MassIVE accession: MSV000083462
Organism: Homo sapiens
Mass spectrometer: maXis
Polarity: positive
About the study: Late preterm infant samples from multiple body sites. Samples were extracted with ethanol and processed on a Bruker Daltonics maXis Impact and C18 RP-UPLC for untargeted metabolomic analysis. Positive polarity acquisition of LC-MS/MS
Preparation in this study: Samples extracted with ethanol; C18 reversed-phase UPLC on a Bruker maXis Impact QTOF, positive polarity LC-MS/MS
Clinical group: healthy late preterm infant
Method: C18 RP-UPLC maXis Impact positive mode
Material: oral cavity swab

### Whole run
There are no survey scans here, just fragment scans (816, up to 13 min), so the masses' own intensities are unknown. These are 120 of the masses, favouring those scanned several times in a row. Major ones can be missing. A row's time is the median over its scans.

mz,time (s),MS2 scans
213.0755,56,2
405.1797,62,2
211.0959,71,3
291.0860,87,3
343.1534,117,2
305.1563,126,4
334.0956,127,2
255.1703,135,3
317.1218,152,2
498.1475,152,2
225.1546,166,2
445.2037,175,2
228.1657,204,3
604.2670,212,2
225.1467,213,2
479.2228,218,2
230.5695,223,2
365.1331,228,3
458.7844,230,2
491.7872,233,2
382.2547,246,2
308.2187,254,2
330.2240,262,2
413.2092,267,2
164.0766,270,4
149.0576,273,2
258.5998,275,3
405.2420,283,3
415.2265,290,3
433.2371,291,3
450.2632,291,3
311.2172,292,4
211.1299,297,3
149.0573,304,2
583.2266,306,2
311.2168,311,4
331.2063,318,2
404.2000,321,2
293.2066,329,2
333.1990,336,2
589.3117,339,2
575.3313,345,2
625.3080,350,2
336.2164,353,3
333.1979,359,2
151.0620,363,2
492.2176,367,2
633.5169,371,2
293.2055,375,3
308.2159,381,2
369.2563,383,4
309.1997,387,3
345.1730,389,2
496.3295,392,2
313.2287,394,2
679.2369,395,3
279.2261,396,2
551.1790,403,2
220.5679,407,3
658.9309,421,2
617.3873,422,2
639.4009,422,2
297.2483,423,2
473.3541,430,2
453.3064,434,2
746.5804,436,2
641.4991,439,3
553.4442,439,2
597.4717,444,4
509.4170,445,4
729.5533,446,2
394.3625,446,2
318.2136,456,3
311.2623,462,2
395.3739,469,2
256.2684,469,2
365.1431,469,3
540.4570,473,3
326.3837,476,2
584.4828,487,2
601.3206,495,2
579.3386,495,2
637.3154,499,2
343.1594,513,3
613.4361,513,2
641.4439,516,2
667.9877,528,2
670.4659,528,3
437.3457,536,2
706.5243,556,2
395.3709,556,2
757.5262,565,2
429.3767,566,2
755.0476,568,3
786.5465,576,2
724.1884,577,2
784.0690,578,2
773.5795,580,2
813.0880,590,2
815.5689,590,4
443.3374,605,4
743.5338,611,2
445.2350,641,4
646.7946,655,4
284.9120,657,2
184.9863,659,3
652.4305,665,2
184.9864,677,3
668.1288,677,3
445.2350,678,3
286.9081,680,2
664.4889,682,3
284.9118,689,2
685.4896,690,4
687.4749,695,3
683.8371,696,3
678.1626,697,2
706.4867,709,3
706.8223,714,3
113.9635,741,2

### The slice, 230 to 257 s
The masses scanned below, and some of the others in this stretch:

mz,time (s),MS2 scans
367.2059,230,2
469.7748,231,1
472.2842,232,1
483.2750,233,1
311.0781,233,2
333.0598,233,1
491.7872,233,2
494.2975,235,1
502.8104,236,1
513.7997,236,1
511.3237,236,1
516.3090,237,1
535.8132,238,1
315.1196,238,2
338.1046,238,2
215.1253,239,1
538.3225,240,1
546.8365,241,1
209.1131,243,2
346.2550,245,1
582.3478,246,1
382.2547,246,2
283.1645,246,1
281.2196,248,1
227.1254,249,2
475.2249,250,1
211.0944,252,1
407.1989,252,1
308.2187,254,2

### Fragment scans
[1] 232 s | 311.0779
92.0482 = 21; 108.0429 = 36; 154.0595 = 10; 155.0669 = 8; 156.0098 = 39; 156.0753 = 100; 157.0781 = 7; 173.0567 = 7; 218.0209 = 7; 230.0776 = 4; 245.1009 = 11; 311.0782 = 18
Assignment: C12H14N4O4S, seen as [M+H]+. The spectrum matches Sulfadimethoxine, COc1cc(NS(=O)(=O)c2ccc(N)cc2)nc(OC)n1 (MSI level 2). Alternative with the same formula: Sulfadoxine (COc1ncnc(NS(=O)(=O)c2ccc(N)cc2)c1OC).
Annotated peaks: 92.0482 C6H6N+; 108.0429 C6H6NO+; 154.0595 C6H8N3O2+ loss of C6H7NO2S; 156.0098 C6H6NO2S+ loss of C6H9N3O2; 156.0753 C6H10N3O2+ loss of C6H5NO2S; 245.1009 C12H13N4O2+ loss of H2O2S; 311.0782 precursor

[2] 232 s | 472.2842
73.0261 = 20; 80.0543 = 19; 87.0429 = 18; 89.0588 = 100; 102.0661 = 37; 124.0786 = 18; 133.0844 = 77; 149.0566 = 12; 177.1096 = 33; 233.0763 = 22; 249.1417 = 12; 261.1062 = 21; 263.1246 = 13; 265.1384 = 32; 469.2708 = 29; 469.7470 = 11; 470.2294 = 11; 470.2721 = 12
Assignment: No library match. Formula: undetermined. Small ions: 89.0588 C4H9O2+, 87.0429 C4H7O2+.

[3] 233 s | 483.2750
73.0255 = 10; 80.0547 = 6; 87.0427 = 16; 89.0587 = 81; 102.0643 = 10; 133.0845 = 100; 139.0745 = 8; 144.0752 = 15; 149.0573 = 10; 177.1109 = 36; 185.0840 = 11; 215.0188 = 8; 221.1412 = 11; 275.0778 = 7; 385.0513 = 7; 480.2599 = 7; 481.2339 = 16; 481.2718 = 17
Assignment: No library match. Formula: undetermined. Small ions: 89.0587 C4H9O2+, 87.0427 C4H7O2+.

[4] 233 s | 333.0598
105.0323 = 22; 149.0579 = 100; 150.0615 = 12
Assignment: Comes out with scan 1, and together they fit one molecule, C12H14N4O4S, as [M+H]+ there and [M+Na]+ here. Tentatively Sulfadimethoxine, COc1cc(NS(=O)(=O)c2ccc(N)cc2)nc(OC)n1 (C12H14N4O4S, [M+Na]+). (p = 0.64) Likely class: Benzene and substituted derivatives. This ion alone may not settle the call.

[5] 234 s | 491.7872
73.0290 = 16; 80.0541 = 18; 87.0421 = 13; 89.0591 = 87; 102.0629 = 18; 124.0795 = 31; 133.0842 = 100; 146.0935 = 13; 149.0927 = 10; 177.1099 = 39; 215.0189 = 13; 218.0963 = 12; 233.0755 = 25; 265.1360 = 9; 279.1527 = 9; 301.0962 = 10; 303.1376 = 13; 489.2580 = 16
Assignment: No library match. Formula: undetermined. Small ions: 89.0591 C4H9O2+, 87.0421 C4H7O2+, 73.0290 C3H5O2+.

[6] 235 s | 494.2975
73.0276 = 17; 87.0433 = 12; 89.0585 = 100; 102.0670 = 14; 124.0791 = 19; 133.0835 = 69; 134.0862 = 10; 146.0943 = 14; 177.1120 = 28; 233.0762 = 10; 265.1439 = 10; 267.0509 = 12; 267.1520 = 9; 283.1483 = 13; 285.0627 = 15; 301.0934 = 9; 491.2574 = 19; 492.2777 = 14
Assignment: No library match. Formula: undetermined. Small ions: 89.0585 C4H9O2+, 87.0433 C4H7O2+, 73.0276 C3H5O2+.

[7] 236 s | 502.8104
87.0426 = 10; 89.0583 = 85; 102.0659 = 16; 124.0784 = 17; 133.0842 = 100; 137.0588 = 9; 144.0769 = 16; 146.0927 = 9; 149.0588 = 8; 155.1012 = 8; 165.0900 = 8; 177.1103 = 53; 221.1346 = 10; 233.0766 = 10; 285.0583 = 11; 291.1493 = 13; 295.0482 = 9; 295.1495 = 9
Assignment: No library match. Formula: undetermined. Small ions: 89.0583 C4H9O2+, 87.0426 C4H7O2+.

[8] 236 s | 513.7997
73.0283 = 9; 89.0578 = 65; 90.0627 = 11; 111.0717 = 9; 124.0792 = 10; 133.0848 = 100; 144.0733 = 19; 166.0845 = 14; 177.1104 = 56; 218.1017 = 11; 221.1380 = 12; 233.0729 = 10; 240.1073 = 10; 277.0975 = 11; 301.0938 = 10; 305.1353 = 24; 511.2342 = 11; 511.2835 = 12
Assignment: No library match. Formula: undetermined. Small ions: 89.0578 C4H9O2+, 73.0283 C3H5O2+.

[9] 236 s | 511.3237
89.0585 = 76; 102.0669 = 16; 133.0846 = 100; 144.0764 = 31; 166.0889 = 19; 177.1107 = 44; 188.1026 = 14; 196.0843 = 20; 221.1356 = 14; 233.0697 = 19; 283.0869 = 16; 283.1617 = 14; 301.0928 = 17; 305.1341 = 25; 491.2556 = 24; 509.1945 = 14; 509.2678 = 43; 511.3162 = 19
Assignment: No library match. Formula: undetermined. Small ions: 89.0585 C4H9O2+.

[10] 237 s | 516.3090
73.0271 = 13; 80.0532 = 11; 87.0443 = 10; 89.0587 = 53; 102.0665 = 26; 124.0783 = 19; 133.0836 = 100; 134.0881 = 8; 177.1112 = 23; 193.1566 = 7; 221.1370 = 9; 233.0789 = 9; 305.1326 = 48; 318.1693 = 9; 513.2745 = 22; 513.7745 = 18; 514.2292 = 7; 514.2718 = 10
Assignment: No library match. Formula: undetermined. Small ions: 89.0587 C4H9O2+, 87.0443 C4H7O2+, 73.0271 C3H5O2+.

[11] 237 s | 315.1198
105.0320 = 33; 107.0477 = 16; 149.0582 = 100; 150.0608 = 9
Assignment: [M+H]+ of C18H18O5, probably Diethylene glycol dibenzoate, O=C(OCCOCCOC(=O)c1ccccc1)c1ccccc1. A better scan would help confirm this. (p = 0.76).
Structure candidates for C18H18O5 [M+H]+, most likely first: Diethylene glycol dibenzoate, O=C(OCCOCCOC(=O)c1ccccc1)c1ccccc1 (0.76); none of these (0.24)
Annotated peaks: 105.0320 C7H5O+ benzoyl; 107.0477 C7H7O+ (*C(=O)c1ccccc1); 149.0582 C9H9O2+ (*CCOC(=O)c1ccccc1)

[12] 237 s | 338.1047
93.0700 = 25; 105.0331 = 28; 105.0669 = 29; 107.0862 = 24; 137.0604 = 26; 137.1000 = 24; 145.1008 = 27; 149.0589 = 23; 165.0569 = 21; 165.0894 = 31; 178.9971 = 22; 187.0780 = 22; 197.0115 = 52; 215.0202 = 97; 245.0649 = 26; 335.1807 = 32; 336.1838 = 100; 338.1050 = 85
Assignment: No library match. Formula: undetermined. Small ions: 107.0862 C8H11+, 93.0700 C7H9+.

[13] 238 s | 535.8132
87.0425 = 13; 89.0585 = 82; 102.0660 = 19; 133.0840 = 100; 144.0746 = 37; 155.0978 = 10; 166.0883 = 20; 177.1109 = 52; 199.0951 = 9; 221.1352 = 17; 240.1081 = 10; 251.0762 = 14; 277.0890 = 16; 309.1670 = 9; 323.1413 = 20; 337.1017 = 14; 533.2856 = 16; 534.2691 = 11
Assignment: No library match. Formula: undetermined. Small ions: 89.0585 C4H9O2+, 87.0425 C4H7O2+.

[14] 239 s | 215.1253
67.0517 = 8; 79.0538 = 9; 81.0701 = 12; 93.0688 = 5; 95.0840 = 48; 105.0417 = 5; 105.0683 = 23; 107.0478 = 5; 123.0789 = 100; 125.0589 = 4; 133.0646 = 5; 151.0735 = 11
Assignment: Likely formula C11H18O4 ([M+H]+, ion C11H19O4+). (p = 0.98).
Annotated peaks: 79.0538 C6H7+ loss of C5H12O4; 81.0701 C6H9+ loss of C5H10O4; 93.0688 C7H9+ loss of C4H10O4; 95.0840 C7H11+ loss of C4H8O4; 105.0683 C8H9+; 107.0478 C7H7O+; 123.0789 C8H11O+ loss of C3H8O3; 125.0589 C7H9O2+ loss of C4H10O2; 133.0646 C9H9O+; 151.0735 C9H11O2+

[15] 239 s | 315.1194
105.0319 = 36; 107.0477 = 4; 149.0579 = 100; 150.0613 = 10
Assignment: [M+H]+ of C18H18O5, probably Diethylene glycol dibenzoate, O=C(OCCOCCOC(=O)c1ccccc1)c1ccccc1. A better scan would help confirm this. (p = 0.73).
Structure candidates for C18H18O5 [M+H]+, most likely first: Diethylene glycol dibenzoate, O=C(OCCOCCOC(=O)c1ccccc1)c1ccccc1 (0.73); none of these (0.27)
Annotated peaks: 105.0319 C7H5O+ benzoyl; 107.0477 C7H7O+ (*C(=O)c1ccccc1); 149.0579 C9H9O2+ (*CCOC(=O)c1ccccc1)

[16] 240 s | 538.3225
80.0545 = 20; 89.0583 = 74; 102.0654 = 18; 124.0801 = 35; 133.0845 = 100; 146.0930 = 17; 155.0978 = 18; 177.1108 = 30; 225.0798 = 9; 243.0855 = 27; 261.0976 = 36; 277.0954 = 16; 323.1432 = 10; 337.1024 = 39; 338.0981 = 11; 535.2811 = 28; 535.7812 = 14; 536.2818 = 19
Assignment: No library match. Formula: undetermined. Small ions: 89.0583 C4H9O2+.

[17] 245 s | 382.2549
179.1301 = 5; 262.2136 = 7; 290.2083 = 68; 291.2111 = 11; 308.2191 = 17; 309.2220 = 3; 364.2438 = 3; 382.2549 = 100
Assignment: Likely formula C21H35NO5 ([M+H]+, ion C21H36NO5+). (p = 0.88).
Annotated peaks: 262.2136 C17H28NO+ loss of C4H8O4; 290.2083 C18H28NO2+ loss of C3H8O3; 308.2191 C18H30NO3+ loss of C3H6O2; 364.2438 C21H34NO4+ loss of H2O; 382.2549 precursor

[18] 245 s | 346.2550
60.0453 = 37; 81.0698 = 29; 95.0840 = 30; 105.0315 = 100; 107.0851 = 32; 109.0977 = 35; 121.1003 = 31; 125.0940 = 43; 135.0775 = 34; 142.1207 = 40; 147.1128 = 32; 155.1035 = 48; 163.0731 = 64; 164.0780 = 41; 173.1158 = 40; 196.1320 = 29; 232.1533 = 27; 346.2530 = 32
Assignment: Best ion formula, uncertain: C18H36NO5+. A better scan would help confirm this. (p = 0.60).
Annotated peaks: 60.0453 C2H6NO+; 81.0698 C6H9+; 95.0840 C7H11+; 105.0315 C7H5O+; 107.0851 C8H11+; 121.1003 C9H13+; 125.0940 C8H13O+; 142.1207 C8H16NO+; 163.0731 C10H11O2+; 173.1158 C9H17O3+ loss of C9H19NO2; 232.1533 C11H22NO4+ loss of C7H14O; 346.2530 precursor

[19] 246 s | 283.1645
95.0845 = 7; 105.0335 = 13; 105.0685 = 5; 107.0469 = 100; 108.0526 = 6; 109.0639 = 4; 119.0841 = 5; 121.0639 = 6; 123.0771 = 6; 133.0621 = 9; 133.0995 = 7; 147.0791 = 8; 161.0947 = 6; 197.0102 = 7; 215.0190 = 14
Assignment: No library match. Formula candidates: C14H23N2O4+, score 0.26.

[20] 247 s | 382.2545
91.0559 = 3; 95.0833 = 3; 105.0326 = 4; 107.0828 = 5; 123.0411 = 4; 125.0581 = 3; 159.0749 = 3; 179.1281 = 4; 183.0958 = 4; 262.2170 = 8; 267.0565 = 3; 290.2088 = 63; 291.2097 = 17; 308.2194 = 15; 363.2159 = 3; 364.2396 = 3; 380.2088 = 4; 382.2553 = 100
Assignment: [M+H]+ of C21H35NO5; a weak lead is 2,3-dihydroxypropyl 4-(11-hydroxyundecylamino)benzoate, O=C(OCC(O)CO)c1ccc(NCCCCCCCCCCCO)cc1 or something close to it. A better scan would help confirm this. (p = 0.52).
Annotated peaks: 95.0833 C7H11+; 105.0326 C7H5O+; 125.0581 C7H9O2+; 179.1281 C8H19O4+; 262.2170 C17H28NO+ loss of C4H8O4; 290.2088 C18H28NO2+ loss of C3H8O3; 308.2194 C18H30NO3+ loss of C3H6O2; 382.2553 precursor

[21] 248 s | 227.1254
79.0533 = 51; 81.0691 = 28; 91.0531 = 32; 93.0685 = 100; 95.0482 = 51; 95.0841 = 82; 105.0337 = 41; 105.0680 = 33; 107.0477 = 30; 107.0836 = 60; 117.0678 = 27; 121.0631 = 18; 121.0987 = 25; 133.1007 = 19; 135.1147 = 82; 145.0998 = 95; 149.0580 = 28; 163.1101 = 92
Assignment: Likely formula C12H18O4 ([M+H]+, ion C12H19O4+). A better scan would help confirm this. (p = 0.85).
Annotated peaks: 79.0533 C6H7+ loss of C6H12O4; 81.0691 C6H9+ loss of C6H10O4; 91.0531 C7H7+ loss of C5H12O4; 93.0685 C7H9+ loss of C5H10O4; 95.0482 C6H7O+ loss of C6H12O3; 95.0841 C7H11+ loss of C5H8O4; 105.0337 C7H5O+; 105.0680 C8H9+ loss of C4H10O4; 107.0477 C7H7O+ loss of C5H12O3; 107.0836 C8H11+ loss of C4H8O4; 117.0678 C9H9+; 121.0631 C8H9O+ loss of C4H10O3; 121.0987 C9H13+ loss of C3H6O4; 133.1007 C10H13+ loss of C2H6O4; 135.1147 C10H15+ loss of C2H4O4; 145.0998 C11H13+; 149.0580 C9H9O2+; 163.1101 C11H15O+ loss of CH2O2 + H2O

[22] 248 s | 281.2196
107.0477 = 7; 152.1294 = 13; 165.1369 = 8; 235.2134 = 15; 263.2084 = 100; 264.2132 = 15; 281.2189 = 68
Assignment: Best ion formula, uncertain: C16H29N2O2+. (p = 0.50).
Annotated peaks: 107.0477 C7H7O+ loss of C9H22N2O; 165.1369 C10H17N2+ loss of C6H12O2; 235.2134 C15H27N2+ loss of CH2O2; 263.2084 C16H27N2O+ loss of H2O

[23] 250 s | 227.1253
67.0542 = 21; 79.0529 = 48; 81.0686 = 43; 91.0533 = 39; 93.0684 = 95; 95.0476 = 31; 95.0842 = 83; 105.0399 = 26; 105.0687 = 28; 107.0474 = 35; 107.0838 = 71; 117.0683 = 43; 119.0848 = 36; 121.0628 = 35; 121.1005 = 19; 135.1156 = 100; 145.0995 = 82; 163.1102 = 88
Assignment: Likely formula C12H18O4 ([M+H]+, ion C12H19O4+). (p = 0.89).
Annotated peaks: 67.0542 C5H7+ loss of C7H12O4; 79.0529 C6H7+ loss of C6H12O4; 81.0686 C6H9+ loss of C6H10O4; 91.0533 C7H7+ loss of C5H12O4; 93.0684 C7H9+ loss of C5H10O4; 95.0476 C6H7O+ loss of C6H12O3; 95.0842 C7H11+ loss of C5H8O4; 105.0687 C8H9+ loss of C4H10O4; 107.0474 C7H7O+ loss of C5H12O3; 107.0838 C8H11+ loss of C4H8O4; 117.0683 C9H9+; 119.0848 C9H11+ loss of C3H8O4; 121.0628 C8H9O+ loss of C4H10O3; 121.1005 C9H13+ loss of C3H6O4; 135.1156 C10H15+ loss of C2H4O4; 145.0995 C11H13+; 163.1102 C11H15O+ loss of CH2O2 + H2O

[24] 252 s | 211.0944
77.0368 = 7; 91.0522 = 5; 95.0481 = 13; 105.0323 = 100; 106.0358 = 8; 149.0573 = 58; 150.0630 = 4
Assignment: [M+H]+ of C11H14O4, probably 2-(2-Hydroxyethoxy)ethyl benzoate, O=C(OCCOCCO)c1ccccc1. (p = 0.74).
Structure candidates for C11H14O4 [M+H]+, most likely first: 2-(2-Hydroxyethoxy)ethyl benzoate, O=C(OCCOCCO)c1ccccc1 (0.74); none of these (0.26)
Annotated peaks: 77.0368 C6H5+ phenyl; 91.0522 C7H7+ loss of C4H8O4; 95.0481 C6H7O+ loss of C5H8O3; 105.0323 C7H5O+ benzoyl; 149.0573 C9H9O2+ (*CCOC(=O)c1ccccc1)

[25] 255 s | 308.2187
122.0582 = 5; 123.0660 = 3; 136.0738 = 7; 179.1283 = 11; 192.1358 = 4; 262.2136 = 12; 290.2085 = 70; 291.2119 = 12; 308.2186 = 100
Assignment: Likely formula C18H29NO3 ([M+H]+, ion C18H30NO3+). (p = 1.00). Likely class: Pyridines and derivatives.
Structure candidates for C18H29NO3 [M+H]+, most likely first: 1-hydroxy-12-(5-hydroxy-6-methylpyridin-2-yl)dodecan-6-one, Cc1nc(CCCCCCC(=O)CCCCCO)ccc1O (0.07); CCCCCc1nc(CCCCCCCC(=O)O)ccc1O (in silico) (0.06); none of these (0.87)
Annotated peaks: 122.0582 C7H8NO+ loss of C11H22O2; 136.0738 C8H10NO+ loss of C10H20O2; 192.1358 C12H18NO+ loss of C6H12O2; 262.2136 C17H28NO+ loss of CH2O2; 290.2085 C18H28NO2+ loss of H2O; 308.2186 precursor

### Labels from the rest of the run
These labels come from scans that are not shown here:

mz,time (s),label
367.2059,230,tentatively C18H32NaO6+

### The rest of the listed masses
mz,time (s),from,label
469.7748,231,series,"probably a PEG-type polymer or detergent, one of a series 44.026 Da apart in neutral mass"
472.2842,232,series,"probably a PEG-type polymer or detergent, one of a series 44.026 Da apart in neutral mass"
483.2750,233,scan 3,no label
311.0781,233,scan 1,"putatively Sulfadimethoxine or an isomer, C12H14N4O4S [M+H]+, often an added standard"
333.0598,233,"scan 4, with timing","probably [M+Na]+ of the molecule that gives 311.0781 (putatively Sulfadimethoxine or an isomer), often an added standard"
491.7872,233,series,"probably a PEG-type polymer or detergent, one of a series 44.026 Da apart in neutral mass"
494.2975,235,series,"probably a PEG-type polymer or detergent, one of a series 44.026 Da apart in neutral mass"
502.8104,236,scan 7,no label
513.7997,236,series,"probably a PEG-type polymer or detergent, one of a series 44.026 Da apart in neutral mass"
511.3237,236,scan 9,no label
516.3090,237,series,"probably a PEG-type polymer or detergent, one of a series 44.026 Da apart in neutral mass"
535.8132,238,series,"probably a PEG-type polymer or detergent, one of a series 44.026 Da apart in neutral mass"
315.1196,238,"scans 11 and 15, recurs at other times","likely Diethylene glycol dibenzoate, C18H18O5 [M+H]+, usually a lab contaminant (perhaps background, or a peak's tail)"
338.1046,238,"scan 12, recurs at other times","no label (perhaps background, or a peak's tail)"
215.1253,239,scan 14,probably C11H18O4 [M+H]+
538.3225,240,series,"probably a PEG-type polymer or detergent, one of a series 44.026 Da apart in neutral mass"
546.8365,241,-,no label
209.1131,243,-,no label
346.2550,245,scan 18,tentatively C18H36NO5+
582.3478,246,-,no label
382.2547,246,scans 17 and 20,"tentatively 2,3-dihydroxypropyl 4-(11-hydroxyundecylamino)benzoate or an isomer, C21H35NO5 [M+H]+"
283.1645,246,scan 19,no label
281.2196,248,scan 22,tentatively C16H29N2O2+
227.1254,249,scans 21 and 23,probably C12H18O4 [M+H]+
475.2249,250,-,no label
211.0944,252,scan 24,"likely 2-(2-Hydroxyethoxy)ethyl benzoate, C11H14O4 [M+H]+, usually a lab contaminant"
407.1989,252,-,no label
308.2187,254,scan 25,probably C18H29NO3 [M+H]+

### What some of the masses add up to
- At 233 s, 2 masses probably come from one molecule, putatively Sulfadimethoxine or an isomer (C12H14N4O4S), often an added standard: 311.0781 [M+H]+ and 333.0598 [M+Na]+.